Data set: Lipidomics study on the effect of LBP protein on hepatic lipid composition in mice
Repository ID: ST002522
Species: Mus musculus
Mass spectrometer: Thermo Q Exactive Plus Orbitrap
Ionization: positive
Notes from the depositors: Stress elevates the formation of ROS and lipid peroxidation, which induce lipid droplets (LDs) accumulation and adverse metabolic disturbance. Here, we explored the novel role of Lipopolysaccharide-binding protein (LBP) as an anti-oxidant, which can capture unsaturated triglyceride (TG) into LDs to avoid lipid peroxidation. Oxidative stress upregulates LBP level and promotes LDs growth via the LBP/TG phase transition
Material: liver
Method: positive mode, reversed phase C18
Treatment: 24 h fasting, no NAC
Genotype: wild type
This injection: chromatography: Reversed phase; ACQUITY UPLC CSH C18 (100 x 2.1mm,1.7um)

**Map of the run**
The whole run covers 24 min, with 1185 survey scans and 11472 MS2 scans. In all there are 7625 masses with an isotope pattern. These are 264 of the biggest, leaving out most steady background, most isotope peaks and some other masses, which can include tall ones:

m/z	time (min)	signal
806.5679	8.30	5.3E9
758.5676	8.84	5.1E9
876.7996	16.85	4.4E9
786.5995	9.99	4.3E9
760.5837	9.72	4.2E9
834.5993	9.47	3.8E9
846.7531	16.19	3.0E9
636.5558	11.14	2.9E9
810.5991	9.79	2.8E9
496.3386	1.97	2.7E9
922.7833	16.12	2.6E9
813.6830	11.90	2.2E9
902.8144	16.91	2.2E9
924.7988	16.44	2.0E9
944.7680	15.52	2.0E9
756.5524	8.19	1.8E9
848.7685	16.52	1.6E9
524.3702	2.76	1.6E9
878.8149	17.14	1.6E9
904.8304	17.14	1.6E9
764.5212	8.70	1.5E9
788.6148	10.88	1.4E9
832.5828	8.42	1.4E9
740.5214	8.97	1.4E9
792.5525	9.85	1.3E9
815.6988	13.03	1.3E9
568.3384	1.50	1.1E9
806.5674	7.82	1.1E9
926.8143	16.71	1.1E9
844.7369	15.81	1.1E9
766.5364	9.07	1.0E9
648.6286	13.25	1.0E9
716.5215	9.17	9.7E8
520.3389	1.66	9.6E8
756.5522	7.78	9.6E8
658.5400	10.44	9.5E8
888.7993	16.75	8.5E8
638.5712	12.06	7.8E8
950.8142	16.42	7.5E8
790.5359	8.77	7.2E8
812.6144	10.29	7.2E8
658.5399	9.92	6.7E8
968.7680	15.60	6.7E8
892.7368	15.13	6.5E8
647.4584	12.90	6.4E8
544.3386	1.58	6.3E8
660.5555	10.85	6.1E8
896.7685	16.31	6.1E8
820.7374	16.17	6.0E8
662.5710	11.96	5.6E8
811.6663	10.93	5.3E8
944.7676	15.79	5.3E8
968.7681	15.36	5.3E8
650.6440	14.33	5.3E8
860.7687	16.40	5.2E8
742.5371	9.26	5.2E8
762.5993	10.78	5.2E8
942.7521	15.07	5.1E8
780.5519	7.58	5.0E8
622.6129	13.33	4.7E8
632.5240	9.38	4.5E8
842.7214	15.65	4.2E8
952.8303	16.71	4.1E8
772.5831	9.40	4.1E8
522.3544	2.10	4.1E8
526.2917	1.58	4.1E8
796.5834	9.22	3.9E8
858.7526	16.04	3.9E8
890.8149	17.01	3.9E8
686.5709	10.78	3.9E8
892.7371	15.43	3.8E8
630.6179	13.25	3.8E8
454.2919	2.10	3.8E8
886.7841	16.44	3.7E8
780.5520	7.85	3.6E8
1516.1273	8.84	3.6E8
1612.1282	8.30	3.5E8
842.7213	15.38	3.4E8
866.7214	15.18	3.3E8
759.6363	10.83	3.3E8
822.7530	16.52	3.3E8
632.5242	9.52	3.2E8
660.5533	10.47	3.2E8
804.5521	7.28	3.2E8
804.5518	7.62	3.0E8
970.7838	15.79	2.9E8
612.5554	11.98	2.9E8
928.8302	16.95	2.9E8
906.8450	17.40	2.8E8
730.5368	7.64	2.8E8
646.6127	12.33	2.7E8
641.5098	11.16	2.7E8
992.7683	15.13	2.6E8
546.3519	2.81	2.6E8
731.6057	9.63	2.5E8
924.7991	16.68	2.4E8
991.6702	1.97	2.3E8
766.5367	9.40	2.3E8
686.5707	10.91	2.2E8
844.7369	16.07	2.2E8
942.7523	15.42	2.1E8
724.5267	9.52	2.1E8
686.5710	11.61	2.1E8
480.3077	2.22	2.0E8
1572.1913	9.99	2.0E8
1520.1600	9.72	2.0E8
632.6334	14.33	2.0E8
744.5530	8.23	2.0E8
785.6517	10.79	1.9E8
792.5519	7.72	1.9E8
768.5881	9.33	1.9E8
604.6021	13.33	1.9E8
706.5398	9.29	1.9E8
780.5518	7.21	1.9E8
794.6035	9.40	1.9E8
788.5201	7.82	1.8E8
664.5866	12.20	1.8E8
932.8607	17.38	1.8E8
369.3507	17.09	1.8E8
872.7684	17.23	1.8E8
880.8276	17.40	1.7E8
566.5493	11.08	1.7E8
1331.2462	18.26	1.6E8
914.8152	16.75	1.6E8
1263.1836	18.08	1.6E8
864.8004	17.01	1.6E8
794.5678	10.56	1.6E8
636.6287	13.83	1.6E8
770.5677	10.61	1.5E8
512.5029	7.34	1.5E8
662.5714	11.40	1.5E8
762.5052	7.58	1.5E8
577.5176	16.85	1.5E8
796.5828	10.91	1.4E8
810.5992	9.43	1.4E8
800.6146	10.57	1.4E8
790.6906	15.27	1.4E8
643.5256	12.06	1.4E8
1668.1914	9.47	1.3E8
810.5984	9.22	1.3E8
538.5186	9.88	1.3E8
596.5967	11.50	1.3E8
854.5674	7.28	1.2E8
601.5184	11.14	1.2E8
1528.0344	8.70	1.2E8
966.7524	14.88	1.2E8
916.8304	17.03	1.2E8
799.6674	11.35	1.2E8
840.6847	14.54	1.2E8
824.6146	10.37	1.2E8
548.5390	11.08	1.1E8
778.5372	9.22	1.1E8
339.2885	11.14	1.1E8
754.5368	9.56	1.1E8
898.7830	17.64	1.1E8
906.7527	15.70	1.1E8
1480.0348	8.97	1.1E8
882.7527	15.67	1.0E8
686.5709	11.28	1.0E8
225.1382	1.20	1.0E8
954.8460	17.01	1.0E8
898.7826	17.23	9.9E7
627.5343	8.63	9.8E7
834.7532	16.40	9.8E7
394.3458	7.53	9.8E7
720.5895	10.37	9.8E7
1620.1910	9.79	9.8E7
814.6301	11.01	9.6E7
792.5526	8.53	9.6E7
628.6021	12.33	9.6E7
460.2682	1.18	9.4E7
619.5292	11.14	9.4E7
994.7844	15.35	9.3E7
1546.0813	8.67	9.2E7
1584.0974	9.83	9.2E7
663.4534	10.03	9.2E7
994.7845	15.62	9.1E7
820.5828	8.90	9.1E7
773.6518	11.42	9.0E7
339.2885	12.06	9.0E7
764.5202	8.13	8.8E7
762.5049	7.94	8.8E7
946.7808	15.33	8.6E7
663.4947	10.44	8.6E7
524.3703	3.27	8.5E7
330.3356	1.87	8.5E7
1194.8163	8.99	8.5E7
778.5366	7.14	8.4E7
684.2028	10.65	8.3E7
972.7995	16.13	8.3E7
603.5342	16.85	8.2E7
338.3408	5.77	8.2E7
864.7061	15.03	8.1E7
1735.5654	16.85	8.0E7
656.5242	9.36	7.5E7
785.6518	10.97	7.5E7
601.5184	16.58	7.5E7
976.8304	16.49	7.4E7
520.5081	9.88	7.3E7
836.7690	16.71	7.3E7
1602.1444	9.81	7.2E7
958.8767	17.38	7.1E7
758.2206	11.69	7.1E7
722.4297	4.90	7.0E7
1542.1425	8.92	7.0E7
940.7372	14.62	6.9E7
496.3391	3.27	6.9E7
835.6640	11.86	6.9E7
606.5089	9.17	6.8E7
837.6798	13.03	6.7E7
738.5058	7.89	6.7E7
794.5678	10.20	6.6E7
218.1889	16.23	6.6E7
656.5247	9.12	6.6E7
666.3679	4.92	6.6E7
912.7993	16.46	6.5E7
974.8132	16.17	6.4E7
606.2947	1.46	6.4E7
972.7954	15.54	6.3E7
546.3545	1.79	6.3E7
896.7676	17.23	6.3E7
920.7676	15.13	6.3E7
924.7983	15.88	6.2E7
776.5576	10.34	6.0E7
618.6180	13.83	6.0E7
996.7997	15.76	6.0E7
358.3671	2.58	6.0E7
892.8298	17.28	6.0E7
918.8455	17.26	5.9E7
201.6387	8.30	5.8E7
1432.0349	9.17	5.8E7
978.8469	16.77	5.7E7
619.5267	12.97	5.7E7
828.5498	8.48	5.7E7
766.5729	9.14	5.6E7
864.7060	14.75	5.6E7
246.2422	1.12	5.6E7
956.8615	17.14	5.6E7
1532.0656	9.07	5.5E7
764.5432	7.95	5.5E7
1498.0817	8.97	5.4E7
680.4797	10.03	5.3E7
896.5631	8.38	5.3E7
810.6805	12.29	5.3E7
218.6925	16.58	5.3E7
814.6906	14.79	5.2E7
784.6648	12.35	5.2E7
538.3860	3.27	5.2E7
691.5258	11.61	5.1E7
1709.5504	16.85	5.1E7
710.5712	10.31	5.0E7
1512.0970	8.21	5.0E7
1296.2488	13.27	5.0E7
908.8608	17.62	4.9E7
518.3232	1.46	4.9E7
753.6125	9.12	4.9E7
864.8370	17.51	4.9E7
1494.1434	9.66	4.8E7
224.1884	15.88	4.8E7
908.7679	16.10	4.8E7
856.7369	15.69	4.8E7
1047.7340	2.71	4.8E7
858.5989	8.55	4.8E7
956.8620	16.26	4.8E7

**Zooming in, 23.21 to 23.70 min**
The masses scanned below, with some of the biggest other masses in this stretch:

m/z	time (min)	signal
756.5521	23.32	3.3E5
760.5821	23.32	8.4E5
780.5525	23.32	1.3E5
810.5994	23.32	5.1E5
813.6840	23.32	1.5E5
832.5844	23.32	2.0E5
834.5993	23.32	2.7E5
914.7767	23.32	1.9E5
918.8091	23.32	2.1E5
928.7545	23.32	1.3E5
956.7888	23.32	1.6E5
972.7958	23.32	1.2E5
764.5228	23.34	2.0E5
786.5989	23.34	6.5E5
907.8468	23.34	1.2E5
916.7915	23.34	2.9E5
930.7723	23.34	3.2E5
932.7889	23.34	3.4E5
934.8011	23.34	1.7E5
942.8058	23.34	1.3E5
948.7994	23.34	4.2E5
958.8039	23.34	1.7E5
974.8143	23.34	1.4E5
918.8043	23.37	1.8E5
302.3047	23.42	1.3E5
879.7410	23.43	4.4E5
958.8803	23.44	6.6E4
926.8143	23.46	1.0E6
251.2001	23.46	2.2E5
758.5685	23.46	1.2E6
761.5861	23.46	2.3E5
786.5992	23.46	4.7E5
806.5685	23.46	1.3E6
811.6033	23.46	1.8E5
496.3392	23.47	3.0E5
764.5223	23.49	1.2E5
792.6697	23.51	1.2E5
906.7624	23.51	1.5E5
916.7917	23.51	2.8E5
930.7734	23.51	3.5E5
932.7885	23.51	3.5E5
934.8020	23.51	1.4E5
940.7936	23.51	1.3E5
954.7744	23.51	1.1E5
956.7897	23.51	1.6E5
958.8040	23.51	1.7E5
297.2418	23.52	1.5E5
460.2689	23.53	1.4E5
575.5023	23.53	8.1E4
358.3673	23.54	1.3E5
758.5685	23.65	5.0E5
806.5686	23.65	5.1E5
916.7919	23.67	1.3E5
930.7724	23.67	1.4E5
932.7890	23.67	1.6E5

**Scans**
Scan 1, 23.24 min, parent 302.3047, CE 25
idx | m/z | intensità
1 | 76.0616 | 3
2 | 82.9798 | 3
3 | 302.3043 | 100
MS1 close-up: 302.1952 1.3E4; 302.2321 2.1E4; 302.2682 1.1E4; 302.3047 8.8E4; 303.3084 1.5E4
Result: Composition C18H40NO2+; not identified further. A better scan would help confirm this.

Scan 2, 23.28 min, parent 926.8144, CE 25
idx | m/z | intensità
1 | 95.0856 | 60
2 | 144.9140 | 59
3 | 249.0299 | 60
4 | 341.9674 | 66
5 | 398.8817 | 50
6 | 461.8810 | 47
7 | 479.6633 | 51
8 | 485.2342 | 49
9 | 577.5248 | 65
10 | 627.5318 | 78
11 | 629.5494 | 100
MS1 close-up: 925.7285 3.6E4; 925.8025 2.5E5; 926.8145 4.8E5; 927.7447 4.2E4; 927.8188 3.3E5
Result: Best ion formula, uncertain: C59H108NO6+.

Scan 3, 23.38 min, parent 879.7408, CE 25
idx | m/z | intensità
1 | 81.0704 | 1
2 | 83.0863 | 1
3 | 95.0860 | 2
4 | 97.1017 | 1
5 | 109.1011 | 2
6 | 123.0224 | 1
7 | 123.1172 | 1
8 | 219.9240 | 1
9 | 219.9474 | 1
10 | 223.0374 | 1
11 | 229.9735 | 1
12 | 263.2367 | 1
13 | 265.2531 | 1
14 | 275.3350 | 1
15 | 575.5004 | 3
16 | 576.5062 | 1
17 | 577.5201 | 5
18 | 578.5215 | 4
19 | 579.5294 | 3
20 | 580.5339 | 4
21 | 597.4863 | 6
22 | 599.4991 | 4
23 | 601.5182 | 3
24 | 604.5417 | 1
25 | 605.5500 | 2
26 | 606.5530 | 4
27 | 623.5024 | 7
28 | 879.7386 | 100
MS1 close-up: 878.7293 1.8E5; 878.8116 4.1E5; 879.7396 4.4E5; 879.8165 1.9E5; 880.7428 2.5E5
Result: Ion C55H100NaO6+, likely [M+Na]+ of C55H100O6; structure open. Estimated probability 0.97. Class: Glycerolipids.
Fragment ions:
  81.0704 C6H9+
  83.0863 C6H11+
  95.0860 C7H11+
  97.1017 C7H13+
  109.1011 C8H13+
  123.1172 C9H15+
  263.2367 C18H31O+
  265.2531 C18H33O+
  575.5004 C35H68NaO4+
  623.5024 C39H68NaO4+
  879.7386 precursor

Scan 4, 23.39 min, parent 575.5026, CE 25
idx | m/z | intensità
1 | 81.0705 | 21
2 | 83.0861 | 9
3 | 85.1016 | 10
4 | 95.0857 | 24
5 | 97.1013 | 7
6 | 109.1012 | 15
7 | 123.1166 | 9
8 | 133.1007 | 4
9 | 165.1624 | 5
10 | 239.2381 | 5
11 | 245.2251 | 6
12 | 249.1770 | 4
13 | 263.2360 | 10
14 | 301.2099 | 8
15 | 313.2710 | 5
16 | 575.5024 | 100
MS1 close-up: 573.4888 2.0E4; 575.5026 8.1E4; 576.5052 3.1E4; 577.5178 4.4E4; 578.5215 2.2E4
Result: Ion C37H67O4+, likely [M+H-H2O]+ of C37H68O5; structure open. Estimated probability 0.91. Class: Glycerolipids.
Fragment ions:
  81.0705 C6H9+
  83.0861 C6H11+
  85.1016 C6H13+
  95.0857 C7H11+
  97.1013 C7H13+
  109.1012 C8H13+
  123.1166 C9H15+
  133.1007 C10H13+
  239.2381 C16H31O+
  575.5024 precursor

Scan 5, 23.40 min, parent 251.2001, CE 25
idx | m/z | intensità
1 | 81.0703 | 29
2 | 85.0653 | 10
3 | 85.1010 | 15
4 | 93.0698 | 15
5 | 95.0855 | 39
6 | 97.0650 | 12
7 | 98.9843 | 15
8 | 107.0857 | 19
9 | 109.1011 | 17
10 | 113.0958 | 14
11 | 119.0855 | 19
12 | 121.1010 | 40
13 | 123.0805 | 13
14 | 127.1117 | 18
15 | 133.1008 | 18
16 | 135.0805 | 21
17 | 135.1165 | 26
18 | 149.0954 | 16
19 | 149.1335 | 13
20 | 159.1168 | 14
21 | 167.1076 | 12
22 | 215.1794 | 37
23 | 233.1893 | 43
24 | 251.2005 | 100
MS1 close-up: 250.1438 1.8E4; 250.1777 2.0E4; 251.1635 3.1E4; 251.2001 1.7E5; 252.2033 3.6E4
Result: Composition C16H27O2+; not identified further. Estimated probability 1.00.
Fragment ions:
  81.0703 C6H9+
  85.0653 C5H9O+
  85.1010 C6H13+
  93.0698 C7H9+
  95.0855 C7H11+
  97.0650 C6H9O+
  107.0857 C8H11+
  109.1011 C8H13+
  113.0958 C7H13O+
  119.0855 C9H11+
  121.1010 C9H13+
  123.0805 C8H11O+
  127.1117 C8H15O+
  133.1008 C10H13+
  135.0805 C9H11O+
  135.1165 C10H15+
  149.1335 C11H17+
  167.1076 C10H15O2+ (C6H12 lost)
  215.1794 C16H23+ (2 H2O lost)
  251.2005 precursor

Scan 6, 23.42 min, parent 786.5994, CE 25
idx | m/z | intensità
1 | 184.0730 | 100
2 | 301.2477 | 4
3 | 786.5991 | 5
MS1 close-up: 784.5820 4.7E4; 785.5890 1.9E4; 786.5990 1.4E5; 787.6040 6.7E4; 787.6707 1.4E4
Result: phosphatidylcholine; PC 36:2; C44H84NO8P; [M+H]+.
Fragment ions:
  184.0730 C5H15NO4P+
  786.5991 precursor

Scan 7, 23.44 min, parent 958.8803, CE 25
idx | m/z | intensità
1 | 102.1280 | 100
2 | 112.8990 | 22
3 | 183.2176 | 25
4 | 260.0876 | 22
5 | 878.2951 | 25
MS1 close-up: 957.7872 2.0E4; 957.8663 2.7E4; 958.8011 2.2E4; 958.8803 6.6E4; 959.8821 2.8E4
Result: Best ion formula, uncertain: C61H116NO6+. A better scan would help confirm this. Estimated probability 0.73.

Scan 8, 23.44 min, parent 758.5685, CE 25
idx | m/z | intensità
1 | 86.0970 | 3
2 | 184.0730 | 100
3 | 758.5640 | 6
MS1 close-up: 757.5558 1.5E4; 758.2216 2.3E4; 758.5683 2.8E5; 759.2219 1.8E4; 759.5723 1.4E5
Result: Level 3: PC 34:2 | C42H80NO8P | [M+H]+.
Fragment ions:
  184.0730 C5H15NO4P+
  758.5640 precursor

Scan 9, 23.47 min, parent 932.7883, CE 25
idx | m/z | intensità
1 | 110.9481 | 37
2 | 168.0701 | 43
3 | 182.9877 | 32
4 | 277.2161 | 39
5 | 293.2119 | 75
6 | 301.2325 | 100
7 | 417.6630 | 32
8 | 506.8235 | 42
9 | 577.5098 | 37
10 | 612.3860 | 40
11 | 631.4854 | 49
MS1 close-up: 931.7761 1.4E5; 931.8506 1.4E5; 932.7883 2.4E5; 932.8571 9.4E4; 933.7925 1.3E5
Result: Best ion formula, uncertain: C57H106NO8+. The call may need more than this one scan.

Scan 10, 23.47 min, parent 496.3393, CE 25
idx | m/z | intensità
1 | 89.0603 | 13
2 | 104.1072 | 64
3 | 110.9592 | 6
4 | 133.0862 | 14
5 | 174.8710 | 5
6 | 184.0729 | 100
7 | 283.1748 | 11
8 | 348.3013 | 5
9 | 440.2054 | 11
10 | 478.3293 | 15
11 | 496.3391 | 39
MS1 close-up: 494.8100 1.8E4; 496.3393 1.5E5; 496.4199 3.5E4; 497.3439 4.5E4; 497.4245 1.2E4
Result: [M+H]+ of LPC 16:0, C24H50NO7P (rule-based lipid annotation).
Fragment ions:
  104.1072 C5H14NO+
  184.0729 C5H15NO4P+
  478.3293 C24H49NO6P+ (H2O lost)
  496.3391 precursor

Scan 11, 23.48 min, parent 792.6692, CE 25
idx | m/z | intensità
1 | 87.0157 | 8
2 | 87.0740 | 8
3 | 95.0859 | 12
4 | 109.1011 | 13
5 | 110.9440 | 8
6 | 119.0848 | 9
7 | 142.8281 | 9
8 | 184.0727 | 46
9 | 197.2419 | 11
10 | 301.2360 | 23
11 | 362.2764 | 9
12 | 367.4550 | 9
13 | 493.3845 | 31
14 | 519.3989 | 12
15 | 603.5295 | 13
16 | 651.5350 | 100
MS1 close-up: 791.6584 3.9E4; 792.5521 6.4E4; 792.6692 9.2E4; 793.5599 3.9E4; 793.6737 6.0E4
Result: By mass alone: 109.1011 C8H13+, 95.0859 C7H11+.

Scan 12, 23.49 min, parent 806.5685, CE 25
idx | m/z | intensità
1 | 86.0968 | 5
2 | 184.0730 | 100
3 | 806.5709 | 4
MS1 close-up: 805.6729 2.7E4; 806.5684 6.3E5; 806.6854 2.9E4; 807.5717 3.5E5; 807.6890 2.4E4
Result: [M+H]+ of PC 38:6, C46H80NO8P. Estimated probability 0.96.
Fragment ions:
  86.0968 C5H12N+
  184.0730 C5H15NO4P+
  806.5709 precursor

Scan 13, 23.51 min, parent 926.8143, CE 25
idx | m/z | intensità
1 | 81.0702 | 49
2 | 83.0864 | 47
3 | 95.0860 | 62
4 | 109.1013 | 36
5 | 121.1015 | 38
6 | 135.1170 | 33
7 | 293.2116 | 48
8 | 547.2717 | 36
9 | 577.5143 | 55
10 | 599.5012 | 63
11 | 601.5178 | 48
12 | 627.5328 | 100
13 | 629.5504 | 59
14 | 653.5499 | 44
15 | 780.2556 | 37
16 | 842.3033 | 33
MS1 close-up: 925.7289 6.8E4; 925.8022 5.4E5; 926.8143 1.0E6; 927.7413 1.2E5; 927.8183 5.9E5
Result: triacylglycerol; TG 56:5; C59H104O6; [M+NH4]+.
Fragment ions:
  81.0702 C6H9+
  83.0864 C6H11+
  95.0860 C7H11+
  109.1013 C8H13+
  121.1015 C9H13+
  135.1170 C10H15+
  293.2116 C18H29O3+
  601.5178 C39H69O4+
  629.5504 C41H73O4+
  653.5499 C43H73O4+

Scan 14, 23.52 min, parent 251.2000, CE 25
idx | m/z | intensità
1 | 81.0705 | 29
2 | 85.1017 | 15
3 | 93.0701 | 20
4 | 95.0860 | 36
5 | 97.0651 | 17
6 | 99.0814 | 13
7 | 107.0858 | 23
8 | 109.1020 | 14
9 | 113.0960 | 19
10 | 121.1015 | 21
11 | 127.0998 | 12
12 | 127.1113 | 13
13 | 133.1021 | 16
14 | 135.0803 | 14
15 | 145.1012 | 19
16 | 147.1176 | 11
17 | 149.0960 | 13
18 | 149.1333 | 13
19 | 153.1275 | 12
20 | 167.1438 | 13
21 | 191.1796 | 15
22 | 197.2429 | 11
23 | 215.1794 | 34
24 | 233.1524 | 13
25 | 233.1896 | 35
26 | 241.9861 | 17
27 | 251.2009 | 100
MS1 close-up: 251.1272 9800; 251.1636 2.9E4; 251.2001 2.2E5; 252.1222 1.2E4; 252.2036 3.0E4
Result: Composition C16H27O2+; not identified further. Estimated probability 1.00.
Fragment ions:
  81.0705 C6H9+
  85.1017 C6H13+
  93.0701 C7H9+
  95.0860 C7H11+
  97.0651 C6H9O+
  99.0814 C6H11O+
  107.0858 C8H11+
  109.1020 C8H13+
  113.0960 C7H13O+
  121.1015 C9H13+
  127.1113 C8H15O+
  133.1021 C10H13+
  135.0803 C9H11O+
  147.1176 C11H15+
  149.0960 C10H13O+
  149.1333 C11H17+
  153.1275 C10H17O+ (C6H10O lost)
  167.1438 C11H19O+ (C5H8O lost)
  191.1796 C14H23+ (C2H4O2 lost)
  215.1794 C16H23+ (2 H2O lost)
  233.1896 C16H25O+ (H2O lost)
  251.2009 precursor

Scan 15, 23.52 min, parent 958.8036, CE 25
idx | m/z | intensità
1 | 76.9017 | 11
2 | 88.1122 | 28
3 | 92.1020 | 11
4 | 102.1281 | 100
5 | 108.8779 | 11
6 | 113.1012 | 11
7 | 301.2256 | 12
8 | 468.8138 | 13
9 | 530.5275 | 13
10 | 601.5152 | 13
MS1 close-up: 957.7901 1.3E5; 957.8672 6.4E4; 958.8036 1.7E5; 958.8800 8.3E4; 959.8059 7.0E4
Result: By mass alone: 102.1281 C6H16N+, 88.1122 C5H14N+.

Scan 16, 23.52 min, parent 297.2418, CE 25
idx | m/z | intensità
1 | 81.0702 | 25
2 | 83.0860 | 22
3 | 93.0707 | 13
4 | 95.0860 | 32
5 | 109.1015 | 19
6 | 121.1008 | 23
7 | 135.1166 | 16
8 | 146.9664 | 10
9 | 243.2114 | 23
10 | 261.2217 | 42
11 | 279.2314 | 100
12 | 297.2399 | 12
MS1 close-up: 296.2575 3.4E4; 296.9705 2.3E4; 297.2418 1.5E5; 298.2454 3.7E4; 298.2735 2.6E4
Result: Composition C18H33O3+; not identified further. Estimated probability 1.00.
Fragment ions:
  81.0702 C6H9+
  83.0860 C6H11+
  93.0707 C7H9+
  95.0860 C7H11+
  109.1015 C8H13+
  121.1008 C9H13+
  135.1166 C10H15+
  243.2114 C18H27+ (3 H2O lost)
  261.2217 C18H29O+ (2 H2O lost)
  279.2314 C18H31O2+ (H2O lost)
  297.2399 precursor

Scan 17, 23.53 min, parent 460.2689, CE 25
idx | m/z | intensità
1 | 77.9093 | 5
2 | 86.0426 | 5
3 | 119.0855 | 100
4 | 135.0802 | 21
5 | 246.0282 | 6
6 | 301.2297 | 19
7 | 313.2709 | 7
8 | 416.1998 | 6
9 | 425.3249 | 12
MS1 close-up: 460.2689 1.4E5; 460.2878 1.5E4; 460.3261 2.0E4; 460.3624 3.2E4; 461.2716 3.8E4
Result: Best ion formula, uncertain: C26H38NO6+. A better scan would help confirm this. Estimated probability 0.85.
Fragment ions:
  119.0855 C9H11+
  135.0802 C9H11O+

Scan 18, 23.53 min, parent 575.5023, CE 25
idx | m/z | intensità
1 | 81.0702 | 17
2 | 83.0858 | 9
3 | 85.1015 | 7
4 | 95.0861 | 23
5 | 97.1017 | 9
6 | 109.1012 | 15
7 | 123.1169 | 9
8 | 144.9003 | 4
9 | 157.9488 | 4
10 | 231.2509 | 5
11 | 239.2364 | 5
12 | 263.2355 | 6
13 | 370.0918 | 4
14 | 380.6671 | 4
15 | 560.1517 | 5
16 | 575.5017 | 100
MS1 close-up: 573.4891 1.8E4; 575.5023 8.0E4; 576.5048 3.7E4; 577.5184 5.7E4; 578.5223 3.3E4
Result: Ion C37H67O4+, likely [M+H-H2O]+ of C37H68O5; structure open. Estimated probability 0.86. Class: Glycerolipids.
Fragment ions:
  81.0702 C6H9+
  83.0858 C6H11+
  85.1015 C6H13+
  95.0861 C7H11+
  97.1017 C7H13+
  109.1012 C8H13+
  123.1169 C9H15+
  239.2364 C16H31O+
  575.5017 precursor

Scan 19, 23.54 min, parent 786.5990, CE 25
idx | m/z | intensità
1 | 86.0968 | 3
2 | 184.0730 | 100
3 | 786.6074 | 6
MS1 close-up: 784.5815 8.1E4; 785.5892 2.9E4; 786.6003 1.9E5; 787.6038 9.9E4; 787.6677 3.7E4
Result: phosphatidylcholine; PC 36:2; C44H84NO8P; [M+H]+.
Fragment ions:
  184.0730 C5H15NO4P+
  786.6074 precursor

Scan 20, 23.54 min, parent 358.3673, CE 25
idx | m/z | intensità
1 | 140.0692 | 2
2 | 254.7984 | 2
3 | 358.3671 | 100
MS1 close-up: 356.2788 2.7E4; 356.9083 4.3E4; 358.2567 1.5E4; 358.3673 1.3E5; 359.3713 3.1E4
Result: Best ion formula, uncertain: C22H48NO2+. A better scan would help confirm this.

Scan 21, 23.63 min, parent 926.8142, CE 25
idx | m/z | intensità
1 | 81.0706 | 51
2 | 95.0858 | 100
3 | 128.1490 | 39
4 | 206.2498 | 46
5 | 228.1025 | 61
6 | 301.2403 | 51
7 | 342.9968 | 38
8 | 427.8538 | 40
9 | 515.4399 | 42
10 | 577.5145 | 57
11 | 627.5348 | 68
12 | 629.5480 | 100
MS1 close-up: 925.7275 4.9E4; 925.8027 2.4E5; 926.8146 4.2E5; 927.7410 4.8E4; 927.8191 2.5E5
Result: Composition C59H108NO6+; not identified further.

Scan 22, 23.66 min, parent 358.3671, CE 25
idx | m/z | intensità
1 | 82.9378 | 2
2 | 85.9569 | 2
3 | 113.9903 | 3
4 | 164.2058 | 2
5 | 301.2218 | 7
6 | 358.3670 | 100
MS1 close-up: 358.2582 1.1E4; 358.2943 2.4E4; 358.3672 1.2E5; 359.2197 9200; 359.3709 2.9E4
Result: Best ion formula, uncertain: C22H48NO2+.

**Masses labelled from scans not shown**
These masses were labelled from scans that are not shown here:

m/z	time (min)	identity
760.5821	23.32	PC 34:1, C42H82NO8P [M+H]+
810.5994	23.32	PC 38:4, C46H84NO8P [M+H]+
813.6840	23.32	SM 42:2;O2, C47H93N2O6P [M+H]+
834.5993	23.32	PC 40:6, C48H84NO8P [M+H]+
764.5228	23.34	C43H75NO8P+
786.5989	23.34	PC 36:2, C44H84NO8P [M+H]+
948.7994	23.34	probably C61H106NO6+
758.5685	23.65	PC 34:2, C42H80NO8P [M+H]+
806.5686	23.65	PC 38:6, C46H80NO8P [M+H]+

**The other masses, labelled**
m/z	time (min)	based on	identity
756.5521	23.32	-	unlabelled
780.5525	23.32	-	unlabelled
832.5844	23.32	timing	probably [M+Na]+ of the molecule that gives 810.5994 (PC 38:4)
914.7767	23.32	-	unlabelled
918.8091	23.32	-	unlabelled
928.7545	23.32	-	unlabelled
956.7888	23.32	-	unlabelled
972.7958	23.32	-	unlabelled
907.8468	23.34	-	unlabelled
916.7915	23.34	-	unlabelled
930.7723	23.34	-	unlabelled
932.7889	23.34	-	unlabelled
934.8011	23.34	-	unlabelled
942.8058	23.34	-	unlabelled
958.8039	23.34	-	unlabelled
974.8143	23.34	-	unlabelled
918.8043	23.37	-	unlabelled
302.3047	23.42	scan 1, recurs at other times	probably C18H40NO2+ (perhaps background, or a peak's tail)
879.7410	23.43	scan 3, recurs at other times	probably C55H100O6 [M+Na]+ (perhaps background, or a peak's tail)
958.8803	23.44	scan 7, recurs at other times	tentatively C61H116NO6+ (perhaps background, or a peak's tail)
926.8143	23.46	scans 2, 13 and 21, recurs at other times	TG 56:5, C59H104O6 [M+NH4]+ (perhaps background, or a peak's tail)
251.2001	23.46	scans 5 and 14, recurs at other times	C16H27O2+ (perhaps background, or a peak's tail)
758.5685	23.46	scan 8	PC 34:2, C42H80NO8P [M+H]+
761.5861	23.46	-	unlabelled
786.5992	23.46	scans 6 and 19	PC 36:2, C44H84NO8P [M+H]+
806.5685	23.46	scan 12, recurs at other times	PC 38:6, C46H80NO8P [M+H]+ (perhaps background, or a peak's tail)
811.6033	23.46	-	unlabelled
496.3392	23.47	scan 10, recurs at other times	LPC 16:0, C24H50NO7P [M+H]+ (perhaps background, or a peak's tail)
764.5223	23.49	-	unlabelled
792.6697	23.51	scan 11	unlabelled
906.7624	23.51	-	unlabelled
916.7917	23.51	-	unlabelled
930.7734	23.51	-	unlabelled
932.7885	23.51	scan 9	tentatively C57H106NO8+
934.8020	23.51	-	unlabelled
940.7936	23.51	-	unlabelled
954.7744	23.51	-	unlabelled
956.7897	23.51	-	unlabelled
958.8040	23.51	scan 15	unlabelled
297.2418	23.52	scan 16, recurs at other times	C18H33O3+ (perhaps background, or a peak's tail)
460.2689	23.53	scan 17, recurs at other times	tentatively C26H38NO6+ (perhaps background, or a peak's tail)
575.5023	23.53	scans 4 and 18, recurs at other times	probably C37H68O5 [M+H-H2O]+ (perhaps background, or a peak's tail)
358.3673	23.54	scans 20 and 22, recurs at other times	tentatively C22H48NO2+ (perhaps background, or a peak's tail)
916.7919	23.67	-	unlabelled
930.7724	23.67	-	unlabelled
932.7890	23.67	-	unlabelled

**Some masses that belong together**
- At 23.32 min, 2 masses probably come from one molecule, PC 38:4 (C46H84NO8P): 810.5994 [M+H]+ and 832.5844 [M+Na]+.